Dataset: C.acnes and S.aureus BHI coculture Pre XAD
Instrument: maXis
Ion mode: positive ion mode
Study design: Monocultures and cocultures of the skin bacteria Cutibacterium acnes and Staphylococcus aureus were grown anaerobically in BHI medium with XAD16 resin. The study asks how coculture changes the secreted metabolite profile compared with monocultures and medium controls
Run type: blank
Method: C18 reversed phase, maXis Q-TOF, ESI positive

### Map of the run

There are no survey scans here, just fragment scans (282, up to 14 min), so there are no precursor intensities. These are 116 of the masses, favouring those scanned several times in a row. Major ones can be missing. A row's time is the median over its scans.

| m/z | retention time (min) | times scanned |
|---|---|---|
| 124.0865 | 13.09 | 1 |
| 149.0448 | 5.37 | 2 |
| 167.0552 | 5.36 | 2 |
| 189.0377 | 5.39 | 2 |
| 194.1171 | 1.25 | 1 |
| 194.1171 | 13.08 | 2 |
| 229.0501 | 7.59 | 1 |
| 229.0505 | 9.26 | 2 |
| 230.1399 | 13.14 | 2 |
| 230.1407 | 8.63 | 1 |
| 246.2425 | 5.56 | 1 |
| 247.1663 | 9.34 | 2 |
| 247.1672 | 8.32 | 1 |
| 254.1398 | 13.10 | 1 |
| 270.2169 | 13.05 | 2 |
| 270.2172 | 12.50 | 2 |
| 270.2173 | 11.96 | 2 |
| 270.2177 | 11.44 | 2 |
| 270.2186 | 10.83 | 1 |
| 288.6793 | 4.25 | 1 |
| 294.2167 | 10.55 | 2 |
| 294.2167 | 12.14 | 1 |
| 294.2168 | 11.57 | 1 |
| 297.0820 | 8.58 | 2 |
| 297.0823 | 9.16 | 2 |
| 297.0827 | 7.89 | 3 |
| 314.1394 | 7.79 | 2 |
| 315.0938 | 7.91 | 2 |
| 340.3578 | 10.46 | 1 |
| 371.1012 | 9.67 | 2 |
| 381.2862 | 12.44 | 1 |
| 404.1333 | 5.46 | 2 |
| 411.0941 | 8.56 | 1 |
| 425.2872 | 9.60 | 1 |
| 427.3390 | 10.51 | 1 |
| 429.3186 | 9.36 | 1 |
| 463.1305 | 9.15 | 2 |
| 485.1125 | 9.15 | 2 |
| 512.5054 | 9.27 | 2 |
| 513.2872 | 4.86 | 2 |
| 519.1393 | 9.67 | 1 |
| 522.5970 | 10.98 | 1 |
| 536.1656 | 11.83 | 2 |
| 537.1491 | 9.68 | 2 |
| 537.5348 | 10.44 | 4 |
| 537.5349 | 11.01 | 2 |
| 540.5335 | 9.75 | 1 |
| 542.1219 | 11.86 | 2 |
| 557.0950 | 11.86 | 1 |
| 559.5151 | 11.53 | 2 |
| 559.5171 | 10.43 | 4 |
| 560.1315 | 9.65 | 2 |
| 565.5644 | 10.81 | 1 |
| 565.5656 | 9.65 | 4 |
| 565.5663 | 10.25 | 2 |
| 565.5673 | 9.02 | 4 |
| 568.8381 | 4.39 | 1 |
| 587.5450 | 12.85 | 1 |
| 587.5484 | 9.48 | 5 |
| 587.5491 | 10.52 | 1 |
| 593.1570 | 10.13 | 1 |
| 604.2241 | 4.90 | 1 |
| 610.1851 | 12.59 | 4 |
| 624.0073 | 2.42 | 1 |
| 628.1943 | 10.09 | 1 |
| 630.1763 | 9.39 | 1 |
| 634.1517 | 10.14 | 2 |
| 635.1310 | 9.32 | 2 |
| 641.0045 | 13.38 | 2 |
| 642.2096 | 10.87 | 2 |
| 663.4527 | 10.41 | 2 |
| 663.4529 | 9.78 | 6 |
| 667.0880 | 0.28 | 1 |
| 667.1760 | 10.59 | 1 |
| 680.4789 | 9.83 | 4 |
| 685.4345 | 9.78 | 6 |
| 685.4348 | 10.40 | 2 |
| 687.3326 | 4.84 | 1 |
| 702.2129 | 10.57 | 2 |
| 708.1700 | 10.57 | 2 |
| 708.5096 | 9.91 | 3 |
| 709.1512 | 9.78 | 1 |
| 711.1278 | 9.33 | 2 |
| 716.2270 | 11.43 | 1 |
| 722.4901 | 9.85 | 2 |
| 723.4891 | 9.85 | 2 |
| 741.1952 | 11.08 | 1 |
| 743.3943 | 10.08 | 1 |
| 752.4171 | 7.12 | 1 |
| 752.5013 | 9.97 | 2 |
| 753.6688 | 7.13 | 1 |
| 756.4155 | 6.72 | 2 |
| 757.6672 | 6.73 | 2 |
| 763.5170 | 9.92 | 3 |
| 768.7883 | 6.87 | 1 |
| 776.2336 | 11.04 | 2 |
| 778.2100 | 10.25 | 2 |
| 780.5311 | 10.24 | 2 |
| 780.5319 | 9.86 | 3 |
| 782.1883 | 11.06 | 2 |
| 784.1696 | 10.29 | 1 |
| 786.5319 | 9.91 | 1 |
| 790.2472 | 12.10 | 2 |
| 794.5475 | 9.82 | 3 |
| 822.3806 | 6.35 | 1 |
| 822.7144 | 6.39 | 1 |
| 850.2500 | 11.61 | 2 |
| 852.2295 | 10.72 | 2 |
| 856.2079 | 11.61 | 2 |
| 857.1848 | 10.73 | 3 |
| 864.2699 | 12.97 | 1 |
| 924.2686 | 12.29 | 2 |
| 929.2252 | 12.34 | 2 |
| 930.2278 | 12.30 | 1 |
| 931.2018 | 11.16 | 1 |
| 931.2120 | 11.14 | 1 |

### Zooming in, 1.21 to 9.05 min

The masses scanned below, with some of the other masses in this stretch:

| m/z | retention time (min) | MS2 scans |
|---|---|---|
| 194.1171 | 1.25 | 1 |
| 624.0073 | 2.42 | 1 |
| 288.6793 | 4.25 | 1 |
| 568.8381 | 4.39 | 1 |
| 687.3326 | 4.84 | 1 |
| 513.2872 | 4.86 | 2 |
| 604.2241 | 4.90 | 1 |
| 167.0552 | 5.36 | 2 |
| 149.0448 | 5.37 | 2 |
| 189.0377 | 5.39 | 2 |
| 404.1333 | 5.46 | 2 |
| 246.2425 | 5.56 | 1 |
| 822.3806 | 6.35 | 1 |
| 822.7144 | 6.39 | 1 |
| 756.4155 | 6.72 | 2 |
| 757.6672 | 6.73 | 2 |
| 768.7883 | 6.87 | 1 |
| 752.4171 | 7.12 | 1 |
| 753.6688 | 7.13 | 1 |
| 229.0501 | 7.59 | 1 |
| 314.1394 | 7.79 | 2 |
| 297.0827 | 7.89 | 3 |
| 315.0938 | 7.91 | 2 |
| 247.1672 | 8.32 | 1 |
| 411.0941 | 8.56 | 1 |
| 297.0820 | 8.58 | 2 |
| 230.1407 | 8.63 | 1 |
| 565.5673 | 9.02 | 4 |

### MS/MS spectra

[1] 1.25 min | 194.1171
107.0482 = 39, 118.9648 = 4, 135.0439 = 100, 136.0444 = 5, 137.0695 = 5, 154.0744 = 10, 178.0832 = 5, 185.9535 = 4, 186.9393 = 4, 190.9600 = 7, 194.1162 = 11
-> Ion formula C11H16NO2+; adduct and structure open. This scan alone may not settle the call.
Candidates, with the chance of each: (4-carboxyphenyl)methyl-trimethylazanium, C[N+](C)(C)Cc1ccc(C(=O)O)cc1 as [M]+ 0.13 | 2-phenyl-2-(trimethylazaniumyl)acetate, C[N+](C)(C)C(C(=O)[O-])c1ccccc1 as [M+H]+ 0.03 | C[N+](C)(C)CC(=O)c1ccc(O)cc1 as [M]+ (in silico) 0.03 | other 0.81
Peak formulas, by exact mass: 107.0482: C7H7O+ (C4H9NO lost) | 135.0439: C8H7O2+ (C3H9N lost) | 194.1162: C11H16NO2+ precursor

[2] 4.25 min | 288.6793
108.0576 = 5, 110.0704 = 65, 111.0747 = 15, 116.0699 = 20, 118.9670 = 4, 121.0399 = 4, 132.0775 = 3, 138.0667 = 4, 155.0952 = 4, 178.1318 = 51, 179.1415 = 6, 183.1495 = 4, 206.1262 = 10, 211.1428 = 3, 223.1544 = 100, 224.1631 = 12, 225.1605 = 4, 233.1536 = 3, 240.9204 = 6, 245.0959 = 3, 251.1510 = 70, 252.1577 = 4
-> Not annotated.

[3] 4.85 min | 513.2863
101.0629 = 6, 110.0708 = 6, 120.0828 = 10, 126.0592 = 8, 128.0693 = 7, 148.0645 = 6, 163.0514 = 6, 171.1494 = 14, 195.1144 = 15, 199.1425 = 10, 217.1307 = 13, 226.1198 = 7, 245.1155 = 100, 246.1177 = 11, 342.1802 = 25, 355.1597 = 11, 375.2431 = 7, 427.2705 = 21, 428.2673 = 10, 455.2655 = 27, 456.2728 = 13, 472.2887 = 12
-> Small ions: 171.1494 C9H19N2O+, 110.0708 C5H8N3+.

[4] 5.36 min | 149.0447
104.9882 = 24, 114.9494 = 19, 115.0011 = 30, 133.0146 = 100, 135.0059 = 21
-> Tentative composition C6H13S2+.
Candidates for C6H12S2 [M+H]+, with the chance of each: Allyl propyl disulfide, C=CCSSCCC 0.11 | other 0.89
Peak formulas, by exact mass: 133.0146: C5H9S2+ (CH4 lost)

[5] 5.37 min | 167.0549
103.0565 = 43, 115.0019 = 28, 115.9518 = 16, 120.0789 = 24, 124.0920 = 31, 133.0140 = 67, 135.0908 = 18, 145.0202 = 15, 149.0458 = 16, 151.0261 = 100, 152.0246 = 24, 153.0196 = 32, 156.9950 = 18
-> Small ions: 149.0458 C6H5N4O+.

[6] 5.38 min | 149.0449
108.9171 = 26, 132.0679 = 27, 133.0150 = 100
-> Tentative composition C5H9O5+. This scan alone may not settle the call. Much of the strong signal is not assigned to this ion.

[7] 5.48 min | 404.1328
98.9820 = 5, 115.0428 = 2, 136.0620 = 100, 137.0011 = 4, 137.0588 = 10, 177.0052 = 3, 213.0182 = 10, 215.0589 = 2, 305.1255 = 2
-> Tentatively B-Factor, CCCCOP(=O)(O)OC1C(CO)OC(n2cnc3c(N)ncnc32)C1O or a related isomer (C14H22N5O7P, [M+H]+). Class: Purine nucleotides.
Candidates for C14H22N5O7P [M+H]+, with the chance of each: B-Factor, CCCCOP(=O)(O)OC1C(CO)OC(n2cnc3c(N)ncnc32)C1O 0.25 | other 0.75
Peak formulas, by exact mass: 136.0620: C5H6N5+

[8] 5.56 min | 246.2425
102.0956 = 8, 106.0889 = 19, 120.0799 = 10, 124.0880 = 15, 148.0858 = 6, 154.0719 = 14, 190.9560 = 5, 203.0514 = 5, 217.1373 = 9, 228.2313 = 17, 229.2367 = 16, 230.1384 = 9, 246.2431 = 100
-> Tentative composition C14H32NO2+.

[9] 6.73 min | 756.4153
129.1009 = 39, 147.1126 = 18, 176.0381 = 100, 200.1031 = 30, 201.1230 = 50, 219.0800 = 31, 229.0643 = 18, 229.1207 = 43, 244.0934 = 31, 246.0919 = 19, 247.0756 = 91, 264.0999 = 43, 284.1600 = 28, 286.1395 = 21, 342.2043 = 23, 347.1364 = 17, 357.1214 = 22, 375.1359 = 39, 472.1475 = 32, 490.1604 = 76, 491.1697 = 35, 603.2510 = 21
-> Small ions: 147.1126 C6H15N2O2+.

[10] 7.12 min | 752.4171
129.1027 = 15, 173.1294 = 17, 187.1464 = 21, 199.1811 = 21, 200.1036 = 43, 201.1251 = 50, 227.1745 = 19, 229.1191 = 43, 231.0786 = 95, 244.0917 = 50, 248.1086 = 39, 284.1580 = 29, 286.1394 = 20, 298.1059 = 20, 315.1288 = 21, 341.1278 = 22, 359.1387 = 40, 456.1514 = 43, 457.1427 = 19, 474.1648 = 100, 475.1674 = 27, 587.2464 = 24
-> Small ions: 129.1027 C6H13N2O+.

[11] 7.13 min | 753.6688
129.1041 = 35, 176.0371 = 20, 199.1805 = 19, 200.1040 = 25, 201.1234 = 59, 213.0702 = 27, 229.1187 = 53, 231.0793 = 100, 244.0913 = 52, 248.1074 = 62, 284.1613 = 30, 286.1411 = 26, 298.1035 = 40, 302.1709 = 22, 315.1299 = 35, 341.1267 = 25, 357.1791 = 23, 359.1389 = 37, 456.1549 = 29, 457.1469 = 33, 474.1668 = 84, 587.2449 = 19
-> Unassigned.

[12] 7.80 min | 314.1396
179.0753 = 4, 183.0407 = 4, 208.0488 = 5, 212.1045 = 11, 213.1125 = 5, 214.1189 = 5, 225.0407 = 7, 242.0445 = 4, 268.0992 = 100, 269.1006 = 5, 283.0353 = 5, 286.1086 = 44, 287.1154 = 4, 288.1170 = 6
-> Ion formula C18H20NO4+; adduct and structure open. This scan alone may not settle the call.

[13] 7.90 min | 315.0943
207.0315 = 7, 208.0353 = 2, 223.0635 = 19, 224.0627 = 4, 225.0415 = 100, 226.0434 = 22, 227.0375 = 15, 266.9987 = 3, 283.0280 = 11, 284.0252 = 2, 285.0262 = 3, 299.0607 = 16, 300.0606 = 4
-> Likely siloxane background ion.

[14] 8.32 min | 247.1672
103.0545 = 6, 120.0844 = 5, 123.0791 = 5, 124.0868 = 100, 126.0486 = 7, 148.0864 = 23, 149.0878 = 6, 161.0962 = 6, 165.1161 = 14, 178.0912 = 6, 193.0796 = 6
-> Tentative composition C12H19N6+.
Peak formulas, by exact mass: 103.0545: C8H7+ (C4H12N6 lost) | 124.0868: C6H10N3+ (C6H9N3 lost) | 148.0864: C8H10N3+ (C4H9N3 lost)

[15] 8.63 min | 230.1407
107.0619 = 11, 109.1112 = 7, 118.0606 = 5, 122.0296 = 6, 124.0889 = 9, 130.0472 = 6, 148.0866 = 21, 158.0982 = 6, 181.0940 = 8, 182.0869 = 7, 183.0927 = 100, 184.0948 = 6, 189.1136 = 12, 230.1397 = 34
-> Tentative composition C12H16N5+. This scan alone may not settle the call.

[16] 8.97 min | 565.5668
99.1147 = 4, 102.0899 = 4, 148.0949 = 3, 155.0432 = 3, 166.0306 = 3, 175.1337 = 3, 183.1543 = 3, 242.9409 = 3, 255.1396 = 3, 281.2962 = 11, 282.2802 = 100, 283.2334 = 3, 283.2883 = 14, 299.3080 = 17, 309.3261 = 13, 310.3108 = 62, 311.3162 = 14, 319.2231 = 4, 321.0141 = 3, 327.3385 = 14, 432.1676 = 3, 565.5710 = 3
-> [M+H]+ of C36H72N2O2; probably N-[2-(hexadecanoylamino)ethyl]octadecanamide, CCCCCCCCCCCCCCCCCC(=O)NCCNC(=O)CCCCCCCCCCCCCCC or a near isomer.
Peak formulas, by exact mass: 281.2962: C18H37N2+ | 282.2802: C18H36NO+ | 309.3261: C20H41N2+ | 310.3108: C20H40NO+ | 327.3385: C20H43N2O+ | 565.5710: C36H73N2O2+ precursor

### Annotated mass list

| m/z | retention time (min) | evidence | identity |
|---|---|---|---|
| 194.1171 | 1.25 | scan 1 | probably C11H16NO2+ |
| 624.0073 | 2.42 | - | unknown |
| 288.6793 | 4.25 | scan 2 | unknown |
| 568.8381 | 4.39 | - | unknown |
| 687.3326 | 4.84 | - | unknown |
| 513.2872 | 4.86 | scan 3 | unknown |
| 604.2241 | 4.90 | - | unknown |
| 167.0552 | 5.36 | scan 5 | unknown |
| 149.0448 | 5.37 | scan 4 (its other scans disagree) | tentatively C6H13S2+ |
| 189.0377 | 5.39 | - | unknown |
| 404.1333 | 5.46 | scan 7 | tentatively B-Factor or an isomer, C14H22N5O7P [M+H]+ |
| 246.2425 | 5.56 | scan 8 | tentatively C14H32NO2+ |
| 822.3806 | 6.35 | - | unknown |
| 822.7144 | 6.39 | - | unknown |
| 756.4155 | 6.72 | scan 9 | unknown |
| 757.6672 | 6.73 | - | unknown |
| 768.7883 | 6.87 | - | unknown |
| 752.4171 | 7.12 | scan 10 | unknown |
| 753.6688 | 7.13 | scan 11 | unknown |
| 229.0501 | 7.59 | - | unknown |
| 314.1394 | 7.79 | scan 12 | probably C18H20NO4+ |
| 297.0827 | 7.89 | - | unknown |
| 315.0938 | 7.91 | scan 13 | probably a siloxane background ion |
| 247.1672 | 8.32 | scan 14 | tentatively C12H19N6+ |
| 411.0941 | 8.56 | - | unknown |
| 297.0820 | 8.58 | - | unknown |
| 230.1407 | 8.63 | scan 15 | tentatively C12H16N5+ |
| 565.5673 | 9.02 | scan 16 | likely N-[2-(hexadecanoylamino)ethyl]octadecanamide or an isomer, C36H72N2O2 [M+H]+, usually a lab contaminant |